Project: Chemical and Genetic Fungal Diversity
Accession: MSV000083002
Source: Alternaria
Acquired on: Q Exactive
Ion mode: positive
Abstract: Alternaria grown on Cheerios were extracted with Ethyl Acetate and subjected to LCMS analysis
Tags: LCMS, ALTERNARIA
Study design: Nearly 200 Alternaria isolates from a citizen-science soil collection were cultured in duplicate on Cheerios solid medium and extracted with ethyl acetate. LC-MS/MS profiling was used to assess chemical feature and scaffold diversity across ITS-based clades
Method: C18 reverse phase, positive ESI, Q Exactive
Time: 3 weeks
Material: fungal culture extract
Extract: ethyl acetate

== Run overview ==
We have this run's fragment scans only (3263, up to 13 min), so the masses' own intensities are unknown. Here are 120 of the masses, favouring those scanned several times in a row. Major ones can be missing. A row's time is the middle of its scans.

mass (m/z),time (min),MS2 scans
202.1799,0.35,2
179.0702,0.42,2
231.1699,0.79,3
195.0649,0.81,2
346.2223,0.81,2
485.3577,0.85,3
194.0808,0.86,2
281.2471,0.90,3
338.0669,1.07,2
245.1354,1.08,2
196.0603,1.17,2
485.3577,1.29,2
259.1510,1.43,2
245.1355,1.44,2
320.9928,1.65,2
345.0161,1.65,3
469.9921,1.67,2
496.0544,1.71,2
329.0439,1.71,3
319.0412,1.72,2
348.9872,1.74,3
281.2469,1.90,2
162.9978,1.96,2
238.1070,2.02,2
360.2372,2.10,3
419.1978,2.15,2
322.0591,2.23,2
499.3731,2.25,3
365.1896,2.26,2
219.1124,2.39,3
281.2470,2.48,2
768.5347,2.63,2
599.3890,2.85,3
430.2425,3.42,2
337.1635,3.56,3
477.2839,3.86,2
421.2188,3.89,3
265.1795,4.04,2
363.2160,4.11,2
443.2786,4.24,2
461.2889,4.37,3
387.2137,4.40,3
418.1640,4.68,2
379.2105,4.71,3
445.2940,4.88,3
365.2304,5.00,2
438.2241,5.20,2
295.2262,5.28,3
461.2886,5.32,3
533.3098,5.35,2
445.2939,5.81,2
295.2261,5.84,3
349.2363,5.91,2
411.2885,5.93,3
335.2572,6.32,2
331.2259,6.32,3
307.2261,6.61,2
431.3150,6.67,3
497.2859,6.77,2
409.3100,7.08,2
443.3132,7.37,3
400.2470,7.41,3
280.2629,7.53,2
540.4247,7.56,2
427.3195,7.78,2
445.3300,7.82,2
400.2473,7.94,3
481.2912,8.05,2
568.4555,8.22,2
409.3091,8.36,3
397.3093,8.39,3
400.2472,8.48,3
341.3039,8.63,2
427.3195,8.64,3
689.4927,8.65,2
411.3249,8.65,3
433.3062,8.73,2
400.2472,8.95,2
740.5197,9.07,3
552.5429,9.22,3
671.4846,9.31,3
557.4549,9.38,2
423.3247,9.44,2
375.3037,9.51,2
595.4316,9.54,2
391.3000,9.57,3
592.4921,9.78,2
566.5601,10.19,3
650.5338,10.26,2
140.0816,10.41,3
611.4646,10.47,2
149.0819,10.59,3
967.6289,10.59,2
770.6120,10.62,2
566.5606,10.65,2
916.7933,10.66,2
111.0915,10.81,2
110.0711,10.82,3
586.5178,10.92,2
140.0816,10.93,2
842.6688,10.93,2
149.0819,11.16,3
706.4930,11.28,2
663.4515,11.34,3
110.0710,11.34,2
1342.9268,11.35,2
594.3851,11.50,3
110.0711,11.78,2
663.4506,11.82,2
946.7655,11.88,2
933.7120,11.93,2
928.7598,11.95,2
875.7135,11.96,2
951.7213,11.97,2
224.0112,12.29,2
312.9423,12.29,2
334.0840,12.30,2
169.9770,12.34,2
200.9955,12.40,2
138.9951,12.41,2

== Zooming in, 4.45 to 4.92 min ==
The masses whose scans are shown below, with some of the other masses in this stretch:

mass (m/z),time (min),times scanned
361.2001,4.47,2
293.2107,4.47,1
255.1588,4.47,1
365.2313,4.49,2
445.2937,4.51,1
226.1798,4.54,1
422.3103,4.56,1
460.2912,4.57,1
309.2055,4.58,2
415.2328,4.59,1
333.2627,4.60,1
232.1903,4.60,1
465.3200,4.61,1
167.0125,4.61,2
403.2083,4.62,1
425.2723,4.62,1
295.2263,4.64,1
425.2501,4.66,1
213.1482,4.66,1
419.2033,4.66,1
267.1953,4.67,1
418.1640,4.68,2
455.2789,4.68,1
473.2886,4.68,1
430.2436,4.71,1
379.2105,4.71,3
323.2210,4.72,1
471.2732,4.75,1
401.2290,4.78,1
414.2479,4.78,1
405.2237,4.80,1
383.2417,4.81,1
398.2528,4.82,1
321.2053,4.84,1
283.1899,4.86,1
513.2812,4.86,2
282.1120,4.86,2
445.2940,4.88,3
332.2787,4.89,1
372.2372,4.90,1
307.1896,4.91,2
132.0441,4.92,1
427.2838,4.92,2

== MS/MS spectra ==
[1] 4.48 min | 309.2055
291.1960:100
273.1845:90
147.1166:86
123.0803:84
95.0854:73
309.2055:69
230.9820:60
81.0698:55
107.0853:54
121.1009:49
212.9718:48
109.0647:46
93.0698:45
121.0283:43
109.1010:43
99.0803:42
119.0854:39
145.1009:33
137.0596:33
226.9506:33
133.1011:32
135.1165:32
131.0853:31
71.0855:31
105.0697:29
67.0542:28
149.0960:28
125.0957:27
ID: Composition C18H29O4+; not identified further. Estimated probability 1.00.
Peak assignments: 67.0542 C5H7+ | 71.0855 C5H11+ | 81.0698 C6H9+ | 93.0698 C7H9+ | 95.0854 C7H11+ | 99.0803 C6H11O+ | 105.0697 C8H9+ | 107.0853 C8H11+ | 109.0647 C7H9O+ | 109.1010 C8H13+ | 119.0854 C9H11+ | 121.0283 C7H5O2+ | 123.0803 C8H11O+ | 125.0957 C8H13O+ | 131.0853 C10H11+ | 133.1011 C10H13+ | 135.1165 C10H15+ | 137.0596 C8H9O2+ | 145.1009 C11H13+ | 147.1166 C11H15+ | 149.0960 C10H13O+ | 273.1845 C18H25O2+ | 309.2055 precursor

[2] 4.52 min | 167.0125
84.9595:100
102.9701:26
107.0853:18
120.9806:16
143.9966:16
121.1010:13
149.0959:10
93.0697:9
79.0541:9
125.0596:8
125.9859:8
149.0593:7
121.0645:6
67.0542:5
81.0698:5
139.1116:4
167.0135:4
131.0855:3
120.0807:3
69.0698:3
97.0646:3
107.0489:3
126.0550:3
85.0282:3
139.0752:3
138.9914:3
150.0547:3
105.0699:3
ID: Reads as inorganic or metal-containing ion. This scan alone may not settle the call. Estimated probability 0.78.

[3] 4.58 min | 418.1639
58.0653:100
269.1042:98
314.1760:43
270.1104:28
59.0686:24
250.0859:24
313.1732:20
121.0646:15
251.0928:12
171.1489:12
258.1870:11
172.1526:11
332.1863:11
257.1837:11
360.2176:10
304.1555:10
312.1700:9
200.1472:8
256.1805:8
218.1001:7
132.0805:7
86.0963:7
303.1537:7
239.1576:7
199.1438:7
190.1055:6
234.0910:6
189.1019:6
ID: By mass alone: 171.1489 C9H19N2O+, 132.0805 C9H10N+, 121.0646 C8H9O+, 86.0963 C5H12N+, 58.0653 C3H8N+.

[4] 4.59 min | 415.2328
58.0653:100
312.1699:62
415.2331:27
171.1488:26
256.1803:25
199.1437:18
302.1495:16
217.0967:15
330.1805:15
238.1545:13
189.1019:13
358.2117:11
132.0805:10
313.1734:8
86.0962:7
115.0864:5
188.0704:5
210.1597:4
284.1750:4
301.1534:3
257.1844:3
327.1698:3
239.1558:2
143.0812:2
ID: Level 2: Tentoxin | C22H30N4O4 | [M+H]+ | CC(C)CC1NC(=O)C(C)N(C)C(=O)CNC(=O)C(=Cc2ccccc2)N(C)C1=O Isomers are not excluded. Class: Organic acids and derivatives > Carboxylic acids and derivatives.
Peak assignments: 58.0653 C3H8N+ | 86.0962 C5H12N+ | 115.0864 C5H11N2O+ | 132.0805 C9H10N+ | 143.0812 C6H11N2O2+ | 171.1488 C9H19N2O+ | 188.0704 C11H10NO2+ | 189.1019 C11H13N2O+ | 199.1437 C10H19N2O2+ | 210.1597 C11H20N3O+ | 217.0967 C12H13N2O2+ | 238.1545 C12H20N3O2+ | 256.1803 C16H22N3+ | 284.1750 C17H22N3O+ | 301.1534 C17H21N2O3+ | 302.1495 C16H20N3O3+ | 312.1699 C18H22N3O2+ | 327.1698 C19H23N2O3+ | 330.1805 C18H24N3O3+ | 358.2117 C20H28N3O3+ | 415.2331 precursor

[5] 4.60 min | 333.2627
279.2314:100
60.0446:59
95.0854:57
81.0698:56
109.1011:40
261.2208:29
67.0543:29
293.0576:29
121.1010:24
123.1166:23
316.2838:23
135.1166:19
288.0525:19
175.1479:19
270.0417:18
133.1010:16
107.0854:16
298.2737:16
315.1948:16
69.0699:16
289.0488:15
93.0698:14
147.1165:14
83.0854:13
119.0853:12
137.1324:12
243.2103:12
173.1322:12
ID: Ion C18H37O5+, likely [M+H]+ of C18H36O5; structure open. Estimated probability 0.94. Class: Fatty Acyls.
Peak assignments: 67.0543 C5H7+ | 69.0699 C5H9+ | 81.0698 C6H9+ | 83.0854 C6H11+ | 93.0698 C7H9+ | 95.0854 C7H11+ | 107.0854 C8H11+ | 109.1011 C8H13+ | 119.0853 C9H11+ | 123.1166 C9H15+ | 133.1010 C10H13+ | 135.1166 C10H15+ | 137.1324 C10H17+ | 147.1165 C11H15+ | 173.1322 C13H17+ | 175.1479 C13H19+ | 243.2103 C18H27+ | 261.2208 C18H29O+ | 279.2314 C18H31O2+

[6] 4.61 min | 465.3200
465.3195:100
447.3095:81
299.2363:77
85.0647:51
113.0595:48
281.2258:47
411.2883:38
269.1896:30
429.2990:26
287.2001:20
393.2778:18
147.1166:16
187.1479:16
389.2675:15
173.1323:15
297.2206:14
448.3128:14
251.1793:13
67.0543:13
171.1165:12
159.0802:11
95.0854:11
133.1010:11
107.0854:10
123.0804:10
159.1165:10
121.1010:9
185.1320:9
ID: Composition C27H45O6+; not identified further. Estimated probability 1.00. Class: Steroids and steroid derivatives.
Peak assignments: 67.0543 C5H7+ | 85.0647 C5H9O+ | 95.0854 C7H11+ | 107.0854 C8H11+ | 113.0595 C6H9O2+ | 123.0804 C8H11O+ | 133.1010 C10H13+ | 147.1166 C11H15+ | 159.0802 C11H11O+ | 159.1165 C12H15+ | 171.1165 C13H15+ | 173.1323 C13H17+ | 185.1320 C14H17+ | 187.1479 C14H19+ | 251.1793 C19H23+ | 287.2001 C19H27O2+ | 299.2363 C21H31O+ | 389.2675 C24H37O4+ | 393.2778 C27H37O2+ | 411.2883 C27H39O3+ | 429.2990 C27H41O4+ | 447.3095 C27H43O5+ | 465.3195 precursor

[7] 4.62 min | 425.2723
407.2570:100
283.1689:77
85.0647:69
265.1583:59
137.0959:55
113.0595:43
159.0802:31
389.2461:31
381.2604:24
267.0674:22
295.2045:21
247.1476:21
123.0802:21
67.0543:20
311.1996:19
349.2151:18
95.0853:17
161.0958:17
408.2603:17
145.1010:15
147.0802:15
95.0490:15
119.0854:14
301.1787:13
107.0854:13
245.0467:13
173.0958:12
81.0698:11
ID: By mass alone: 145.1010 C11H13+, 137.0959 C9H13O+, 123.0802 C8H11O+, 119.0854 C9H11+, 113.0595 C6H9O2+, 107.0854 C8H11+, 95.0853 C7H11+, 95.0490 C6H7O+, 85.0647 C5H9O+, 81.0698 C6H9+, 67.0543 C5H7+.

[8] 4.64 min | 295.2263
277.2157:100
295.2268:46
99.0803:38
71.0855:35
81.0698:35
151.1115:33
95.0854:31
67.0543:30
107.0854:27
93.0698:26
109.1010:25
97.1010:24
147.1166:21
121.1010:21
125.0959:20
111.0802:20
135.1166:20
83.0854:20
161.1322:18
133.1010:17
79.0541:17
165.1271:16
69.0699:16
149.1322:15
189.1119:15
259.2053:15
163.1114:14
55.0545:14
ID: Composition C18H31O3+; not identified further. Estimated probability 1.00. Class: Fatty Acyls.
Peak assignments: 55.0545 C4H7+ | 67.0543 C5H7+ | 69.0699 C5H9+ | 71.0855 C5H11+ | 79.0541 C6H7+ | 81.0698 C6H9+ | 83.0854 C6H11+ | 93.0698 C7H9+ | 95.0854 C7H11+ | 97.1010 C7H13+ | 99.0803 C6H11O+ | 107.0854 C8H11+ | 109.1010 C8H13+ | 111.0802 C7H11O+ | 125.0959 C8H13O+ | 133.1010 C10H13+ | 135.1166 C10H15+ | 147.1166 C11H15+ | 149.1322 C11H17+ | 151.1115 C10H15O+ | 161.1322 C12H17+ | 163.1114 C11H15O+ | 165.1271 C11H17O+ | 259.2053 C18H27O+ | 277.2157 C18H29O2+ | 295.2268 precursor

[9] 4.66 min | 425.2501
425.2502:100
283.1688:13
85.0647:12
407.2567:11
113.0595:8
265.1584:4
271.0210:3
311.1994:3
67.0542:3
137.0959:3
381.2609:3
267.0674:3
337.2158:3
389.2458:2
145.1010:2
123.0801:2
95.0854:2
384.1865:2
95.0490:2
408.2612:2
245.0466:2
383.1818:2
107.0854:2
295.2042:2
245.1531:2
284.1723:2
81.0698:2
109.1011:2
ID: Ion formula probably C21H38NaO7+. Another ion of the same compound would help confirm this. Estimated probability 0.70.
Peak assignments: 67.0542 C5H7+ | 81.0698 C6H9+ | 85.0647 C5H9O+ | 95.0490 C6H7O+ | 95.0854 C7H11+ | 107.0854 C8H11+ | 109.1011 C8H13+ | 113.0595 C6H9O2+ | 123.0801 C8H11O+ | 137.0959 C9H13O+ | 145.1010 C11H13+ | 283.1688 C19H23O2+ | 381.2609 C20H38NaO5+ | 425.2502 precursor

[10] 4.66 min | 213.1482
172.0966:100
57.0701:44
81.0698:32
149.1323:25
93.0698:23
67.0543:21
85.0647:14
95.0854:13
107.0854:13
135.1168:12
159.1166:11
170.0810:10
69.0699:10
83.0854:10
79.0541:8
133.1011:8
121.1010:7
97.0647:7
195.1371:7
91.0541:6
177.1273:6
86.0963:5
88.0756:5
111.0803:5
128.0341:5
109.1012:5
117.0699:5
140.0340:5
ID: Composition C12H21O3+; not identified further. Estimated probability 1.00.
Peak assignments: 57.0701 C4H9+ | 67.0543 C5H7+ | 69.0699 C5H9+ | 79.0541 C6H7+ | 81.0698 C6H9+ | 83.0854 C6H11+ | 85.0647 C5H9O+ | 91.0541 C7H7+ | 93.0698 C7H9+ | 95.0854 C7H11+ | 97.0647 C6H9O+ | 107.0854 C8H11+ | 109.1012 C8H13+ | 111.0803 C7H11O+ | 117.0699 C9H9+ | 133.1011 C10H13+ | 135.1168 C10H15+ | 149.1323 C11H17+ | 159.1166 C12H15+ | 177.1273 C12H17O+ | 195.1371 C12H19O2+

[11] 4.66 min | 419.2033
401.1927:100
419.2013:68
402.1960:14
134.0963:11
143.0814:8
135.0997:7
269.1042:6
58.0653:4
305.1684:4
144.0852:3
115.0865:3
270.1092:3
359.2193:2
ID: Ion C21H32NaO7+, likely [M+Na]+ of C21H32O7; structure open. Estimated probability 0.85.
Peak assignments: 401.1927 C21H30NaO6+ | 419.2013 precursor

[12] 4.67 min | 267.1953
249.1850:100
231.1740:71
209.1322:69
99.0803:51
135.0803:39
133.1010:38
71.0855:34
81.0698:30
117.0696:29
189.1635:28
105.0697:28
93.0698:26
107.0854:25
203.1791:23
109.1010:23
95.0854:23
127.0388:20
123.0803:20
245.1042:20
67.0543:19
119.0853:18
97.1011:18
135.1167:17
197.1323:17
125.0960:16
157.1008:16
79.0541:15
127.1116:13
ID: Ion C16H27O3+, likely [M+H]+ of C16H26O3; structure open. Estimated probability 0.77.
Peak assignments: 67.0543 C5H7+ | 71.0855 C5H11+ | 79.0541 C6H7+ | 81.0698 C6H9+ | 93.0698 C7H9+ | 95.0854 C7H11+ | 97.1011 C7H13+ | 99.0803 C6H11O+ | 105.0697 C8H9+ | 107.0854 C8H11+ | 109.1010 C8H13+ | 117.0696 C9H9+ | 119.0853 C9H11+ | 123.0803 C8H11O+ | 125.0960 C8H13O+ | 127.0388 C6H7O3+ | 127.1116 C8H15O+ | 133.1010 C10H13+ | 135.0803 C9H11O+ | 135.1167 C10H15+ | 189.1635 C14H21+ | 197.1323 C15H17+ | 203.1791 C15H23+ | 231.1740 C16H23O+ | 249.1850 C16H25O2+

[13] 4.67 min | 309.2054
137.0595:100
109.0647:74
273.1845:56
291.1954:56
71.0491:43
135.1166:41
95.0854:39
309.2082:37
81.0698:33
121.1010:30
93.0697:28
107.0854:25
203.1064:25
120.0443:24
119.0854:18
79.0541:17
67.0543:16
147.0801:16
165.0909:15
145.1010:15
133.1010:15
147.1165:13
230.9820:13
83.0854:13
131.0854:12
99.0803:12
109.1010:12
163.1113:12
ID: Composition C18H29O4+; not identified further. Estimated probability 0.99.
Peak assignments: 67.0543 C5H7+ | 71.0491 C4H7O+ | 79.0541 C6H7+ | 81.0698 C6H9+ | 83.0854 C6H11+ | 93.0697 C7H9+ | 95.0854 C7H11+ | 99.0803 C6H11O+ | 107.0854 C8H11+ | 109.0647 C7H9O+ | 109.1010 C8H13+ | 119.0854 C9H11+ | 131.0854 C10H11+ | 133.1010 C10H13+ | 135.1166 C10H15+ | 137.0595 C8H9O2+ | 145.1010 C11H13+ | 147.0801 C10H11O+ | 147.1165 C11H15+ | 163.1113 C11H15O+ | 165.0909 C10H13O2+ | 273.1845 C18H25O2+ | 291.1954 C18H27O3+ | 309.2082 precursor

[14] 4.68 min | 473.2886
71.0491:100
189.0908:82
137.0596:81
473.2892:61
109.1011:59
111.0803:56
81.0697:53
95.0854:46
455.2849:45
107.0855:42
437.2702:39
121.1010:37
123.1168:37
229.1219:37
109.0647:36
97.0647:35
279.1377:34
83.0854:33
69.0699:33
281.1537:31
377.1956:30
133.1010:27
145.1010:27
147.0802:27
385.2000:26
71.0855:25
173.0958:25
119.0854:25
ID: Composition C28H41O6+; not identified further. Estimated probability 0.98.
Peak assignments: 69.0699 C5H9+ | 71.0491 C4H7O+ | 71.0855 C5H11+ | 81.0697 C6H9+ | 83.0854 C6H11+ | 95.0854 C7H11+ | 97.0647 C6H9O+ | 107.0855 C8H11+ | 109.0647 C7H9O+ | 109.1011 C8H13+ | 111.0803 C7H11O+ | 119.0854 C9H11+ | 123.1168 C9H15+ | 133.1010 C10H13+ | 137.0596 C8H9O2+ | 145.1010 C11H13+ | 147.0802 C10H11O+ | 173.0958 C12H13O+ | 189.0908 C12H13O2+ | 229.1219 C15H17O2+ | 281.1537 C19H21O2+ | 377.1956 C21H29O6+ | 385.2000 C23H29O5+ | 473.2892 precursor

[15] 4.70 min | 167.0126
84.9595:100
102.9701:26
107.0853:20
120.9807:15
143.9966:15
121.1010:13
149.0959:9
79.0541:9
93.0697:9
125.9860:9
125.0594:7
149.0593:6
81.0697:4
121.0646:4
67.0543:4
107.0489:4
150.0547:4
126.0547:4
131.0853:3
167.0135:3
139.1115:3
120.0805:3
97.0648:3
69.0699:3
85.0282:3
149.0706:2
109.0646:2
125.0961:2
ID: Reads as inorganic or metal-containing ion. This scan alone may not settle the call. Estimated probability 0.78.

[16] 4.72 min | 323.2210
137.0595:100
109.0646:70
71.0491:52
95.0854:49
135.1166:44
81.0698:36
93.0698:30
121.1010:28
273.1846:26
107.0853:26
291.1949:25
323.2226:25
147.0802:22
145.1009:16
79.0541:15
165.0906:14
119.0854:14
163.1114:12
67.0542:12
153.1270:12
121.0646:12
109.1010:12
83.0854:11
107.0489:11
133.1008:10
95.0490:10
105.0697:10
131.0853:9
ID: Composition C19H31O4+; not identified further. Estimated probability 1.00.
Peak assignments: 67.0542 C5H7+ | 71.0491 C4H7O+ | 79.0541 C6H7+ | 81.0698 C6H9+ | 83.0854 C6H11+ | 93.0698 C7H9+ | 95.0490 C6H7O+ | 95.0854 C7H11+ | 105.0697 C8H9+ | 107.0489 C7H7O+ | 107.0853 C8H11+ | 109.0646 C7H9O+ | 109.1010 C8H13+ | 119.0854 C9H11+ | 121.0646 C8H9O+ | 131.0853 C10H11+ | 133.1008 C10H13+ | 135.1166 C10H15+ | 137.0595 C8H9O2+ | 145.1009 C11H13+ | 147.0802 C10H11O+ | 153.1270 C10H17O+ | 163.1114 C11H15O+ | 165.0906 C10H13O2+ | 273.1846 C18H25O2+ | 291.1949 C18H27O3+ | 323.2226 precursor

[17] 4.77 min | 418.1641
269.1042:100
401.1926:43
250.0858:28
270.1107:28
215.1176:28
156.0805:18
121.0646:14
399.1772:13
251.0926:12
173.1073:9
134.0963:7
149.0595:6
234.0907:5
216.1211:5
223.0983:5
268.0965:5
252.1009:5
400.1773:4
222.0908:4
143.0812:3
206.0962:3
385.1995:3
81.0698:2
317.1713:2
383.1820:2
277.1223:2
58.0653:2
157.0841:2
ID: By mass alone: 173.1073 C11H13N2+, 156.0805 C11H10N+, 134.0963 C9H12N+, 121.0646 C8H9O+.

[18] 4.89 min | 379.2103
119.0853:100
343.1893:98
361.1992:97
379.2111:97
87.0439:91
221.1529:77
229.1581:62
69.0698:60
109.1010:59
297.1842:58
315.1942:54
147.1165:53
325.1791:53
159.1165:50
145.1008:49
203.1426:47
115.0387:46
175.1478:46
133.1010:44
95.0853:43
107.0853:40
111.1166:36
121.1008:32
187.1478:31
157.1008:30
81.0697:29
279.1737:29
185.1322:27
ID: Composition C21H31O6+; not identified further. Estimated probability 1.00.
Peak assignments: 69.0698 C5H9+ | 81.0697 C6H9+ | 87.0439 C4H7O2+ | 95.0853 C7H11+ | 107.0853 C8H11+ | 109.1010 C8H13+ | 111.1166 C8H15+ | 115.0387 C5H7O3+ | 119.0853 C9H11+ | 133.1010 C10H13+ | 145.1008 C11H13+ | 147.1165 C11H15+ | 157.1008 C12H13+ | 159.1165 C12H15+ | 175.1478 C13H19+ | 185.1322 C14H17+ | 187.1478 C14H19+ | 203.1426 C14H19O+ | 221.1529 C14H21O2+ | 229.1581 C16H21O+ | 279.1737 C20H23O+ | 297.1842 C20H25O2+ | 315.1942 C20H27O3+ | 325.1791 C21H25O3+ | 343.1893 C21H27O4+ | 361.1992 C21H29O5+ | 379.2111 precursor
Candidates for C21H30O6 [M+H]+, with the chance of each: Tricycloalterfurene F, CC(=CC1CC2(C)OC3=C(CC2O1)C(=O)C(O)CC3)CCCC(C)C(=O)O (0.07) | Tricycloalterfurene E, CC(=CC1CC2(C)OC3=C(CC2O1)C(=O)CCC3O)CCCC(C)C(=O)O (0.03) | other (0.90)

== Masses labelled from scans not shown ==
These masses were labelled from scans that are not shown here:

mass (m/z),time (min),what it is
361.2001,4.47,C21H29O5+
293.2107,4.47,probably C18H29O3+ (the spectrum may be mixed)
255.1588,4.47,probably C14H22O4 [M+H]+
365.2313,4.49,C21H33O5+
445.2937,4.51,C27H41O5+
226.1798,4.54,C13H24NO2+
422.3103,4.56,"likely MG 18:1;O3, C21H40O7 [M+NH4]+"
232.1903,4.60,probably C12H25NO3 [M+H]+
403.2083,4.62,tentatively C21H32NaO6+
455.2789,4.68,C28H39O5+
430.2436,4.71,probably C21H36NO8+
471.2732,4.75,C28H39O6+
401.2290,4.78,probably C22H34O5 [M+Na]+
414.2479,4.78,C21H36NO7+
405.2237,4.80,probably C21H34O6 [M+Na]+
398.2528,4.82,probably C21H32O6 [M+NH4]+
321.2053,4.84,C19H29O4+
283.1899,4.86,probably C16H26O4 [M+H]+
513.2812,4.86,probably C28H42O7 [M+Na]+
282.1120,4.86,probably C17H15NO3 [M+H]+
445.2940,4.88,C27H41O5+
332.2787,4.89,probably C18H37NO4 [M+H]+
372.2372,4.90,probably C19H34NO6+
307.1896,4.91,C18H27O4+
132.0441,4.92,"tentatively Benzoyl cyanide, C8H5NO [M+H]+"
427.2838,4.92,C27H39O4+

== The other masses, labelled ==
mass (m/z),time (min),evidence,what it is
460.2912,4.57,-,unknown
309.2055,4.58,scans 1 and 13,C18H29O4+
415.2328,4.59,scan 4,"putatively Tentoxin or an isomer, C22H30N4O4 [M+H]+"
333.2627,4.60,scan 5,probably C18H36O5 [M+H]+
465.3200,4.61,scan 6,C27H45O6+
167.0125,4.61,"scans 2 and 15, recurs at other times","probably an inorganic or metal-containing ion (perhaps background, or a peak's tail)"
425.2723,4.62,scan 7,unknown
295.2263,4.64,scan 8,C18H31O3+
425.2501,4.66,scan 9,tentatively C21H38NaO7+
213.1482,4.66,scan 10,C12H21O3+
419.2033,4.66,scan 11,probably C21H32O7 [M+Na]+
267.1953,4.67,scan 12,probably C16H26O3 [M+H]+
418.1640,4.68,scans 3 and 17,unknown
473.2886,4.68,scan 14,C28H41O6+
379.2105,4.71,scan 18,C21H31O6+
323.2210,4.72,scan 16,C19H31O4+
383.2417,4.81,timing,probably [M+H]+ of the molecule that gives 405.2237 (C21H34O6)

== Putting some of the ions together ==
- At 4.80 min, 2 masses probably come from one molecule, C21H34O6: 405.2237 [M+Na]+ and 383.2417 [M+H]+.